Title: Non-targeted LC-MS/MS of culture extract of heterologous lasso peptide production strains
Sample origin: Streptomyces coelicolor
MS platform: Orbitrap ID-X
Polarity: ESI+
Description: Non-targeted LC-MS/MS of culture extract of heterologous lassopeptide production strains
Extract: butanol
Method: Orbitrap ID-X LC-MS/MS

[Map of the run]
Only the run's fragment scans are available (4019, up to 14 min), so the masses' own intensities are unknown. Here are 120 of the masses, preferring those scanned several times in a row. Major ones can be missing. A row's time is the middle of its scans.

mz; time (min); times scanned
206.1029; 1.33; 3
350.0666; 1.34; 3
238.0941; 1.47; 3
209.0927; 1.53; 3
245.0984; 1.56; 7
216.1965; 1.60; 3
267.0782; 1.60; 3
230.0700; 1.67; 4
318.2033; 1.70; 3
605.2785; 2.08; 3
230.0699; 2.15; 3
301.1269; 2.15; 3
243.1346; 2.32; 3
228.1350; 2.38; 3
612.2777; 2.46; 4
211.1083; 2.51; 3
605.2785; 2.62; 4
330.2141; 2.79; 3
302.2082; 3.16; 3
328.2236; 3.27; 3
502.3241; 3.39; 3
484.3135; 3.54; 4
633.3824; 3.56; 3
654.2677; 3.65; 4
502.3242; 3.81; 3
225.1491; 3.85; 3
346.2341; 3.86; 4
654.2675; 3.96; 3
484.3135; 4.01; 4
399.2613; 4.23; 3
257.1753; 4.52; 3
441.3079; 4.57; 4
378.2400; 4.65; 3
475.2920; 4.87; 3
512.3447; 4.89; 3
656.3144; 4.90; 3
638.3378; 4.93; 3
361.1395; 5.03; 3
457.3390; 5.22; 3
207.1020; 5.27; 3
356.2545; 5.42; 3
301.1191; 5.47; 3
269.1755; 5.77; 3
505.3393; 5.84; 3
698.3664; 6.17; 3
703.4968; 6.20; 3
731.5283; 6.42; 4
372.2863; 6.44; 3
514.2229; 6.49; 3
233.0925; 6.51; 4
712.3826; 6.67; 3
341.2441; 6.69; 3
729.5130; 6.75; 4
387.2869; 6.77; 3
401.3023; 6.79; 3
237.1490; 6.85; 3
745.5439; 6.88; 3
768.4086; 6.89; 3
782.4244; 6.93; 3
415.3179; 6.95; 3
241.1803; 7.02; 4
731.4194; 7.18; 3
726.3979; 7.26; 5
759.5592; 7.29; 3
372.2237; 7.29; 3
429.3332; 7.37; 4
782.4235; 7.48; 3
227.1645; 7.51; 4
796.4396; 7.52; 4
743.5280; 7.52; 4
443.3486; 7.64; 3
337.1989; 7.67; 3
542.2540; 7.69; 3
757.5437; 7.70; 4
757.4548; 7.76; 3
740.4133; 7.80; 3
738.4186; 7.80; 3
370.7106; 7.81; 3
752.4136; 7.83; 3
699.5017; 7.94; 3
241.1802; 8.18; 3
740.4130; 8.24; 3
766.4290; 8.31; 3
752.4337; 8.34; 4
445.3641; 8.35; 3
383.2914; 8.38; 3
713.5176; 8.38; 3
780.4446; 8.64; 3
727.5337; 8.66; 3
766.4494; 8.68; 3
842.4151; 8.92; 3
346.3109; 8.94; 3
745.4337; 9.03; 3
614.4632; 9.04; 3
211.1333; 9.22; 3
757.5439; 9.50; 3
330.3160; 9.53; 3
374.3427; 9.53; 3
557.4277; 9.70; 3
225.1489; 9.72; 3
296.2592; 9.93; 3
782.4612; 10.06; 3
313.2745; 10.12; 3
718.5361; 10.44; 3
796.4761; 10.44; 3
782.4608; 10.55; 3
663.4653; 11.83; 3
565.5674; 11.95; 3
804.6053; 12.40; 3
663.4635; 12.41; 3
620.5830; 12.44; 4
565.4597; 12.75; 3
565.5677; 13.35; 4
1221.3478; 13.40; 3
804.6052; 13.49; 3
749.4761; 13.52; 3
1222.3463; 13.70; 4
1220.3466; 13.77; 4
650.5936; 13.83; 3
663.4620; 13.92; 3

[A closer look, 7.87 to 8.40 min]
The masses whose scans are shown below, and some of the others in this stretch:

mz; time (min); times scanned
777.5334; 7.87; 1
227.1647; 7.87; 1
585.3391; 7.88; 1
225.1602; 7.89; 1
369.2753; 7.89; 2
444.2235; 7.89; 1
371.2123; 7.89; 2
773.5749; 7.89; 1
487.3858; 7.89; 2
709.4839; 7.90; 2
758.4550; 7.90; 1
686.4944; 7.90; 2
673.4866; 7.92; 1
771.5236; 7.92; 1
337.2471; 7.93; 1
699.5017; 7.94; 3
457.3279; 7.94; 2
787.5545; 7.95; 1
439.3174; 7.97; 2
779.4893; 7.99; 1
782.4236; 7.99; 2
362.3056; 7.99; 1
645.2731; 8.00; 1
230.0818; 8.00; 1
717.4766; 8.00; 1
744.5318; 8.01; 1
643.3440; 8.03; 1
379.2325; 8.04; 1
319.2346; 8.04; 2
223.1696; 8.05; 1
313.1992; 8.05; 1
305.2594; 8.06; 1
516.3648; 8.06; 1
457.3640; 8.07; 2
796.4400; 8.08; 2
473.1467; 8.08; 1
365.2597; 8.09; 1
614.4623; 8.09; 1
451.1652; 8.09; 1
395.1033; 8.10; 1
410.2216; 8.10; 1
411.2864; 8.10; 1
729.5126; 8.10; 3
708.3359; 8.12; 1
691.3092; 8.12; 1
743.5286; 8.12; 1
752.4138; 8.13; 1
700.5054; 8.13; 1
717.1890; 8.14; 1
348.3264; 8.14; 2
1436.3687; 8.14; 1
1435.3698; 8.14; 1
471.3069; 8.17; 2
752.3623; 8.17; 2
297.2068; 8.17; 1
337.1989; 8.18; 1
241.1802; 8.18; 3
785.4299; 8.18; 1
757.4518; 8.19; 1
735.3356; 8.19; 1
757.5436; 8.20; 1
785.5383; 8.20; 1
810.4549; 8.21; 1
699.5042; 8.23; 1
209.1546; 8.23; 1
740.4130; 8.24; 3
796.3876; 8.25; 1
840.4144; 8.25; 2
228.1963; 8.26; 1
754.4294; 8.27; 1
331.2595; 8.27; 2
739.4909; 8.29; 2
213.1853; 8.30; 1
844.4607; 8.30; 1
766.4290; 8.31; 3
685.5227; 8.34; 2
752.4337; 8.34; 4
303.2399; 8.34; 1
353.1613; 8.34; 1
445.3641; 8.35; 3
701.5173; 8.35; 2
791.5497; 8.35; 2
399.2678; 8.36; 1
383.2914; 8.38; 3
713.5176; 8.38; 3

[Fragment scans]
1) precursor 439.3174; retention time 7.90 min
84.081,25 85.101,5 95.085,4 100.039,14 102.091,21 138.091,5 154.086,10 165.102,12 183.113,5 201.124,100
The ion is C24H43N2O5+. Another ion of the same compound would help confirm this.
Fragment ions: 84.081: C5H10N+; 85.101: C6H13+; 100.039: C4H6NO2+; 102.091: C5H12NO+; 138.091: C8H12NO+; 154.086: C8H12NO2+; 165.102: C9H13N2O+; 183.113: C9H15N2O2+; 201.124: C9H17N2O3+

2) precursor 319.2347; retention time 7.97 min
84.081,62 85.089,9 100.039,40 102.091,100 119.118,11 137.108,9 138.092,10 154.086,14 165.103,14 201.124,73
Likely formula C14H30N4O4 ([M+H]+, ion C14H31N4O4+).
Fragment ions: 84.081: C5H10N+; 100.039: C4H6NO2+; 102.091: C5H12NO+; 119.118: C5H15N2O+; 137.108: C8H13N2+; 138.092: C8H12NO+; 154.086: C8H12NO2+; 165.103: C9H13N2O+; 201.124: C9H17N2O3+
Ranked candidates for C14H30N4O4 [M+H]+: NCCCCCN(O)C(=O)CCC(=O)NCCCCCNO (in silico) (0.17); NCCCCCN(O)C(=O)CCC(=O)N(O)CCCCCN (in silico) (0.04); something else (0.79)

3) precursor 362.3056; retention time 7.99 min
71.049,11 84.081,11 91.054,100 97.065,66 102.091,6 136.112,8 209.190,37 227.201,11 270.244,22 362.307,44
The ion is C23H40NO2+. Likely class: Benzene and substituted derivatives.
Fragment ions: 71.049: C4H7O+; 84.081: C5H10N+; 91.054: C7H7+; 97.065: C6H9O+; 102.091: C5H12NO+; 136.112: C9H14N+; 209.190: C14H25O+; 227.201: C14H27O2+; 270.244: C16H32NO2+ (loss of C7H8); 362.307: precursor

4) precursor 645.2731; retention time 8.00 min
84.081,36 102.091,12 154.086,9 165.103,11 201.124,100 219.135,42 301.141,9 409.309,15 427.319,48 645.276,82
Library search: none. Formula: undetermined. Small ions: 165.103 C9H13N2O+, 154.086 C8H12NO2+, 102.091 C5H12NO+, 84.081 C5H10N+. Often a marker: 84.081 (lysine or pipecolate immonium); isomers are possible.

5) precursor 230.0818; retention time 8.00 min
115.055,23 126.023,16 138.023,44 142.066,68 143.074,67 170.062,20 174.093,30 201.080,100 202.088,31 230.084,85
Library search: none. Formula: undetermined.

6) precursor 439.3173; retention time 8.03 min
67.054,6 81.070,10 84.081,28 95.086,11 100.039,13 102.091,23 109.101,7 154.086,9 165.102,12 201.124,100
The ion is C24H43N2O5+. Another ion of the same compound would help confirm this.
Fragment ions: 67.054: C5H7+; 81.070: C6H9+; 84.081: C5H10N+; 95.086: C7H11+; 100.039: C4H6NO2+; 102.091: C5H12NO+; 109.101: C8H13+; 154.086: C8H12NO2+; 165.102: C9H13N2O+; 201.124: C9H17N2O3+

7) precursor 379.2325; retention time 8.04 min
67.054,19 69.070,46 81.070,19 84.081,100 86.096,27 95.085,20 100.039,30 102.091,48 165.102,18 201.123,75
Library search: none. Formula: undetermined. Small ions: 165.102 C9H13N2O+, 100.039 C4H6NO2+, 95.085 C7H11+, 86.096 C5H12N+, 84.081 C5H10N+, 81.070 C6H9+, 69.070 C5H9+, 67.054 C5H7+. Often a marker: 86.096 (leucine or isoleucine immonium), 84.081 (lysine or pipecolate immonium); isomers are possible.

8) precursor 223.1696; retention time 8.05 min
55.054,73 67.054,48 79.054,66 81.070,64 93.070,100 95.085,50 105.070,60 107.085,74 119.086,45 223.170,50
Level 3: related to the [M+H]+ ion of b-Caryophyllene oxide, C=C1CCC2OC2(C)CCC2C1CC2(C)C, with +O -CH2 (+1.9793 Da). Formula C14H22O2, [M+H]+. The formula is firmer than the structure.
Fragment ions: 55.054: C4H7+; 67.054: C5H7+; 79.054: C6H7+; 81.070: C6H9+; 93.070: C7H9+; 95.085: C7H11+; 105.070: C8H9+; 107.085: C8H11+; 119.086: C9H11+; 223.170: precursor

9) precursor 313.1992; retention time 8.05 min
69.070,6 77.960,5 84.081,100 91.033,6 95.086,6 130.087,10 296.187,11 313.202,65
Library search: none. Formula: undetermined. Small ions: 95.086 C7H11+, 84.081 C5H10N+, 69.070 C5H9+. Often a marker: 84.081 (lysine or pipecolate immonium); isomers are possible.

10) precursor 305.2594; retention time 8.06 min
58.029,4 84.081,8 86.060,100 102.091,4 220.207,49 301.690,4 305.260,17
Likely formula C19H32N2O ([M+H]+, ion C19H33N2O+).
Fragment ions: 58.029: C2H4NO+; 84.081: C5H10N+; 86.060: C4H8NO+; 220.207: C15H26N+ (loss of C4H7NO); 305.260: precursor

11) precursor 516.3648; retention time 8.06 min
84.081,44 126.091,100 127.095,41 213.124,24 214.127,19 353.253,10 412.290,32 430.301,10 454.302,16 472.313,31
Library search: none. Formula: undetermined. Small ions: 126.091 C7H12NO+, 84.081 C5H10N+. Often a marker: 84.081 (lysine or pipecolate immonium); isomers are possible.

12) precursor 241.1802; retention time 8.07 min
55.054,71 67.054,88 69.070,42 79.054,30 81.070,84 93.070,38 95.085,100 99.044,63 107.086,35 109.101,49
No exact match. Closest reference: 12-Hydroxy lauric acid, O=C(O)CCCCCCCCCCCO ([M+H-H2O]+ 199.1693), shifted by +42.0106 (+C2H2O). Ion formula C14H25O3+. Treat the relationship as a lead only.
Fragment ions: 55.054: C4H7+; 67.054: C5H7+; 69.070: C5H9+; 79.054: C6H7+; 81.070: C6H9+; 93.070: C7H9+; 95.085: C7H11+; 99.044: C5H7O2+; 107.086: C8H11+; 109.101: C8H13+

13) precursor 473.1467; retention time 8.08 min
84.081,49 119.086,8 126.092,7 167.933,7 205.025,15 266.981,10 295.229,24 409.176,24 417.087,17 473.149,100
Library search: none. Formula: undetermined. Small ions: 126.092 C7H12NO+, 119.086 C9H11+, 84.081 C5H10N+. Often a marker: 84.081 (lysine or pipecolate immonium); isomers are possible.

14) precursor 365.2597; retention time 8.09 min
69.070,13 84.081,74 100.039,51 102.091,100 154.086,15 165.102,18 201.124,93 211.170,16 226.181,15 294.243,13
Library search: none. Formula: undetermined. Small ions: 165.102 C9H13N2O+, 154.086 C8H12NO2+, 100.039 C4H6NO2+, 84.081 C5H10N+, 69.070 C5H9+. Often a marker: 84.081 (lysine or pipecolate immonium); isomers are possible.

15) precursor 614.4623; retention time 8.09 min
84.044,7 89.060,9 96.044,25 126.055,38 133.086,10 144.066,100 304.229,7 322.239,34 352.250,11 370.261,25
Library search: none. Formula: undetermined. Small ions: 144.066 C6H10NO3+, 133.086 C6H13O3+, 126.055 C6H8NO2+, 96.044 C5H6NO+, 89.060 C4H9O2+, 84.044 C4H6NO+.

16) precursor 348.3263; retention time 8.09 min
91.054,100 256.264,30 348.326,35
The ion is C23H42NO+. Likely class: Benzene and substituted derivatives.
Fragment ions: 91.054: C7H7+; 256.264: C16H34NO+ (loss of C7H8); 348.326: precursor

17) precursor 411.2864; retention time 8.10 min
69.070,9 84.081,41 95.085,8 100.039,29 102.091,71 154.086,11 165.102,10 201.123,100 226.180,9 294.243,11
Ion C22H39N2O5+; neutral C22H38N2O5, RDBE 5; structure open.
Fragment ions: 69.070: C5H9+; 84.081: C5H10N+; 95.085: C7H11+; 100.039: C4H6NO2+; 102.091: C5H12NO+; 154.086: C8H12NO2+; 165.102: C9H13N2O+; 201.123: C9H17N2O3+; 226.180: C13H24NO2+; 294.243: C18H32NO2+

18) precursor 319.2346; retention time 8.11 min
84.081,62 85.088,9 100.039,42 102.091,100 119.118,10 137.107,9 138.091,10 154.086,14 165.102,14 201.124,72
Likely formula C14H30N4O4 ([M+H]+, ion C14H31N4O4+).
Fragment ions: 84.081: C5H10N+; 100.039: C4H6NO2+; 102.091: C5H12NO+; 119.118: C5H15N2O+; 137.107: C8H13N2+; 138.091: C8H12NO+; 154.086: C8H12NO2+; 165.102: C9H13N2O+; 201.124: C9H17N2O3+
Ranked candidates for C14H30N4O4 [M+H]+: NCCCCCN(O)C(=O)CCC(=O)NCCCCCNO (in silico) (0.17); NCCCCCN(O)C(=O)CCC(=O)N(O)CCCCCN (in silico) (0.04); something else (0.79)

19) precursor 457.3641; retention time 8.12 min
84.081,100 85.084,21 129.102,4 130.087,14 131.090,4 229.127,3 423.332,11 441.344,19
The ion is C25H49N2O5+.
Fragment ions: 84.081: C5H10N+; 130.087: C6H12NO2+

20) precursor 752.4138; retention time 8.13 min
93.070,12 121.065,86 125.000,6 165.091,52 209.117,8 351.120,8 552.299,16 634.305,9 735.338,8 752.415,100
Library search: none. Formula: undetermined. Small ions: 121.065 C8H9O+, 93.070 C7H9+.

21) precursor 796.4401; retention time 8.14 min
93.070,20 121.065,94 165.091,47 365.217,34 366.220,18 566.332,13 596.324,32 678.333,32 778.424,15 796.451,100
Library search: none. Formula: undetermined. Small ions: 121.065 C8H9O+, 93.070 C7H9+.

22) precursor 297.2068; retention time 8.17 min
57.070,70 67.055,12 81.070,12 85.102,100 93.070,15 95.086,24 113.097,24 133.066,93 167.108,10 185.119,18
The ion is C17H29O4+.
Fragment ions: 57.070: C4H9+; 67.055: C5H7+; 81.070: C6H9+; 85.102: C6H13+; 93.070: C7H9+; 95.086: C7H11+; 113.097: C7H13O+; 133.066: C9H9O+

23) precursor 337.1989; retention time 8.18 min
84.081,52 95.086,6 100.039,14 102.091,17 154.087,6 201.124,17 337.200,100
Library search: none. Formula: undetermined. Small ions: 102.091 C5H12NO+, 100.039 C4H6NO2+, 95.086 C7H11+, 84.081 C5H10N+. Often a marker: 84.081 (lysine or pipecolate immonium); isomers are possible.

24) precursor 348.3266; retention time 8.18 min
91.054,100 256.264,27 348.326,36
Likely formula C23H42NO ([M]+, ion C23H42NO+). Likely class: Benzene and substituted derivatives.
Fragment ions: 91.054: C7H7+; 256.264: C16H34NO+ (loss of C7H8); 348.326: precursor
Ranked candidates for C23H42NO [M]+: CCCCCCCCCCCCC(O)C[N+](C)(C)Cc1ccccc1 (in silico) (0.16); something else (0.84)

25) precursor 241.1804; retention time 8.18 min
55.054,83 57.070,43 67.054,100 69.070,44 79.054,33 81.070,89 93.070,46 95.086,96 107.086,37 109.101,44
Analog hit: 12-Hydroxy lauric acid | O=C(O)CCCCCCCCCCCO | [M+H-H2O]+ | delta +42.0106 | +C2H2O. Ion formula C14H25O3+. The link is tentative.
Fragment ions: 55.054: C4H7+; 57.070: C4H9+; 67.054: C5H7+; 69.070: C5H9+; 79.054: C6H7+; 81.070: C6H9+; 93.070: C7H9+; 95.086: C7H11+; 107.086: C8H11+; 109.101: C8H13+

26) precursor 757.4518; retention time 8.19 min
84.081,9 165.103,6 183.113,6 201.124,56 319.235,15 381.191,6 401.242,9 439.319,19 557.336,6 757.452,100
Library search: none. Formula: undetermined. Small ions: 165.103 C9H13N2O+, 84.081 C5H10N+. Often a marker: 84.081 (lysine or pipecolate immonium); isomers are possible.

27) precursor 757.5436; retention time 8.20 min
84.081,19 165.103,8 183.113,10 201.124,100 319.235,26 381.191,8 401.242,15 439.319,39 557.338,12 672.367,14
Ion formula probably C38H73N6O9+.
Fragment ions: 84.081: C5H10N+; 165.103: C9H13N2O+; 183.113: C9H15N2O2+; 201.124: C9H17N2O3+; 319.235: C14H31N4O4+

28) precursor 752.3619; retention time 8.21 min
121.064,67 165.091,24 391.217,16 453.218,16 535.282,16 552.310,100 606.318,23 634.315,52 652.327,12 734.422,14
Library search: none. Formula: undetermined.

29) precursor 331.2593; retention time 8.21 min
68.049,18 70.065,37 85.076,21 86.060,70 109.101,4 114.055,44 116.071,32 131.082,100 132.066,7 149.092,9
Likely formula C17H34N2O4 ([M+H]+, ion C17H35N2O4+).
Fragment ions: 68.049: C4H6N+; 70.065: C4H8N+; 85.076: C4H9N2+; 86.060: C4H8NO+; 109.101: C8H13+; 114.055: C5H8NO2+; 116.071: C5H10NO2+; 131.082: C5H11N2O2+; 132.066: C5H10NO3+; 149.092: C5H13N2O3+

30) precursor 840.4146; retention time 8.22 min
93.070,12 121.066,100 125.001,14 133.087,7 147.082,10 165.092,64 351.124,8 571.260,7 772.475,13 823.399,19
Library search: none. Formula: undetermined. Small ions: 133.087 C6H13O3+, 93.070 C7H9+.

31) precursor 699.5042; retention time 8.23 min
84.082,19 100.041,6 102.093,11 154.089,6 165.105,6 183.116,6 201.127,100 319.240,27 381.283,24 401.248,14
Likely formula C35H66N6O8 ([M+H]+, ion C35H67N6O8+). Likely class: Fatty Acyls.
Fragment ions: 183.116: C14H15+; 201.127: C14H17O+; 381.283: C15H37N6O5+
Ranked candidates for C35H66N6O8 [M+H]+: CCCCCCCCC=CCC(=O)N(O)CCCCCNC(=O)CCC(=O)N(O)CCCCCNC(=O)CCC(=O)N(O)CCCCCN (0.14); something else (0.86)

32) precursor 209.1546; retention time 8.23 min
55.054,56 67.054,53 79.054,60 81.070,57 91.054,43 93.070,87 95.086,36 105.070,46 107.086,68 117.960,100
The ion is C13H21O2+.
Fragment ions: 55.054: C4H7+; 67.054: C5H7+; 79.054: C6H7+; 81.070: C6H9+; 91.054: C7H7+; 93.070: C7H9+; 95.086: C7H11+; 105.070: C8H9+; 107.086: C8H11+

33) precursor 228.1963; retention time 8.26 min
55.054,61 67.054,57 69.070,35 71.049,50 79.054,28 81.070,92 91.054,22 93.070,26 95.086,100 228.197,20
The ion is C13H26NO2+.
Fragment ions: 55.054: C4H7+; 67.054: C5H7+; 69.070: C5H9+; 71.049: C4H7O+; 79.054: C6H7+; 81.070: C6H9+; 91.054: C7H7+; 93.070: C7H9+; 95.086: C7H11+; 228.197: precursor

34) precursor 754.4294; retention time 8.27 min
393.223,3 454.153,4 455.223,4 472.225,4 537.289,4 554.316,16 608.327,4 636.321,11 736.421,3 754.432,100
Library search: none. Formula: undetermined.

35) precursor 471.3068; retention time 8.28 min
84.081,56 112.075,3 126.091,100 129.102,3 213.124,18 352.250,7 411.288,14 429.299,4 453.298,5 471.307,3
Ion formula probably C24H43N2O7+. Likely class: Carboxylic acids and derivatives.
Fragment ions: 84.081: C5H10N+; 126.091: C7H12NO+; 213.124: C10H17N2O3+; 453.298: C24H41N2O6+ (loss of H2O); 471.307: precursor

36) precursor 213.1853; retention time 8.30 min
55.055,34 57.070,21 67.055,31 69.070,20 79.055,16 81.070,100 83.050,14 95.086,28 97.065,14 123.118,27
The ion is C13H25O2+.
Fragment ions: 55.055: C4H7+; 57.070: C4H9+; 67.055: C5H7+; 69.070: C5H9+; 79.055: C6H7+; 81.070: C6H9+; 83.050: C5H7O+; 95.086: C7H11+; 97.065: C6H9O+; 123.118: C9H15+ (loss of C4H10O2)

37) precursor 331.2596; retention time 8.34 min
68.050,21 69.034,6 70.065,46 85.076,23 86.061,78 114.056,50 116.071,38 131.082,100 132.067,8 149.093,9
Likely formula C17H34N2O4 ([M+H]+, ion C17H35N2O4+).
Fragment ions: 68.050: C4H6N+; 69.034: C4H5O+; 70.065: C4H8N+; 85.076: C4H9N2+; 86.061: C4H8NO+; 114.056: C5H8NO2+; 116.071: C5H10NO2+; 131.082: C5H11N2O2+; 132.067: C5H10NO3+

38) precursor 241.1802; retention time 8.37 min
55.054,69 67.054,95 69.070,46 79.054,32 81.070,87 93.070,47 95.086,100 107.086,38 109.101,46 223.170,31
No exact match. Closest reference: 12-Hydroxy lauric acid, O=C(O)CCCCCCCCCCCO ([M+H-H2O]+ 199.1693), shifted by +42.0106 (+C2H2O). That gives C14H25O3+. The link is tentative.
Fragment ions: 55.054: C4H7+; 67.054: C5H7+; 69.070: C5H9+; 79.054: C6H7+; 81.070: C6H9+; 93.070: C7H9+; 95.086: C7H11+; 107.086: C8H11+; 109.101: C8H13+; 223.170: C14H23O2+ (loss of H2O)

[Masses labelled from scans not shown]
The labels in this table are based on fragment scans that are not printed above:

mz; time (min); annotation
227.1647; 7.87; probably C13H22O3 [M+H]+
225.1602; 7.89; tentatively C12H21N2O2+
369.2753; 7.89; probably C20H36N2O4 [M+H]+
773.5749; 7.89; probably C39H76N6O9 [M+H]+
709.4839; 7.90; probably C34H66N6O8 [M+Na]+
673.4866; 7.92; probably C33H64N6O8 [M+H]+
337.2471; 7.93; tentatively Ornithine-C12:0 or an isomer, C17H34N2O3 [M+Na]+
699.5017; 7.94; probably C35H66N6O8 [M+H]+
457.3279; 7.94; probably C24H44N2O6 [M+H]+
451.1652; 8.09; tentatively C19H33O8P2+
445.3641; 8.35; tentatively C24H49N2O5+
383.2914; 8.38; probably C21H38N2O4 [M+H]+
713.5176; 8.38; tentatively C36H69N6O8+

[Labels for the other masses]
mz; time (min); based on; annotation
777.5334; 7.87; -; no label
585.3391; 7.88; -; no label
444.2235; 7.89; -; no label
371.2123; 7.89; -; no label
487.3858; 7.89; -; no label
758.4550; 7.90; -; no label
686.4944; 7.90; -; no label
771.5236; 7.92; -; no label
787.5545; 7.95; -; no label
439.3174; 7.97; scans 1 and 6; probably C24H43N2O5+
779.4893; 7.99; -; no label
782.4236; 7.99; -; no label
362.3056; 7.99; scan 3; C23H40NO2+
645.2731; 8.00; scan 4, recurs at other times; no label (perhaps background, or a peak's tail)
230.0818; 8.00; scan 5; no label
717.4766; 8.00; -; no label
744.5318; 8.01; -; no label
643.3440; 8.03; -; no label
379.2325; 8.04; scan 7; no label
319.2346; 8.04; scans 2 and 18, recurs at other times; probably C14H30N4O4 [M+H]+ (perhaps background, or a peak's tail)
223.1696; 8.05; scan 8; probably C14H22O2 [M+H]+
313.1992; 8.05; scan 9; no label
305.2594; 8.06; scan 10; probably C19H32N2O [M+H]+
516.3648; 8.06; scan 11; no label
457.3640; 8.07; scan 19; C25H49N2O5+
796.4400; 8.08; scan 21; no label
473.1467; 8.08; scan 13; no label
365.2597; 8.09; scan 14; no label
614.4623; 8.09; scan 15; no label
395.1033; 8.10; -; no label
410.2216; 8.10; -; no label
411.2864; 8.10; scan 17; C22H39N2O5+
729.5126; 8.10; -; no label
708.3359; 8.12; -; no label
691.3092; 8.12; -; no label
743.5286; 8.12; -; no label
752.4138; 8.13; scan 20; no label
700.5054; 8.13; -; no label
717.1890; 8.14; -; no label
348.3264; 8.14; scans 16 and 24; probably C23H42NO [M]+
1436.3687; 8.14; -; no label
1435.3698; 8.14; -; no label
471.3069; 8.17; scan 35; tentatively C24H43N2O7+
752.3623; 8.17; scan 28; no label
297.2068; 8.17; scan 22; C17H29O4+
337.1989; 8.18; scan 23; no label
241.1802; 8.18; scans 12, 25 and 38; C14H25O3+
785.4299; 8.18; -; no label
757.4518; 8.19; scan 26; no label
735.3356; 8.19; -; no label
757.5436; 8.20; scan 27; tentatively C38H73N6O9+
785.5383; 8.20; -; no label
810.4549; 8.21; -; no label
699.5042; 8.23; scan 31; probably C35H66N6O8 [M+H]+
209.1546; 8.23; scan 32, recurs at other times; C13H21O2+ (perhaps background, or a peak's tail)
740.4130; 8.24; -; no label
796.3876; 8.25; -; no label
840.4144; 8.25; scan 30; no label
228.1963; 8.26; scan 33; C13H26NO2+
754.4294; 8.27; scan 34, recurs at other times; no label (perhaps background, or a peak's tail)
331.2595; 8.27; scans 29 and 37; probably C17H34N2O4 [M+H]+
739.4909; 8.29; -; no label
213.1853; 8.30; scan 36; C13H25O2+
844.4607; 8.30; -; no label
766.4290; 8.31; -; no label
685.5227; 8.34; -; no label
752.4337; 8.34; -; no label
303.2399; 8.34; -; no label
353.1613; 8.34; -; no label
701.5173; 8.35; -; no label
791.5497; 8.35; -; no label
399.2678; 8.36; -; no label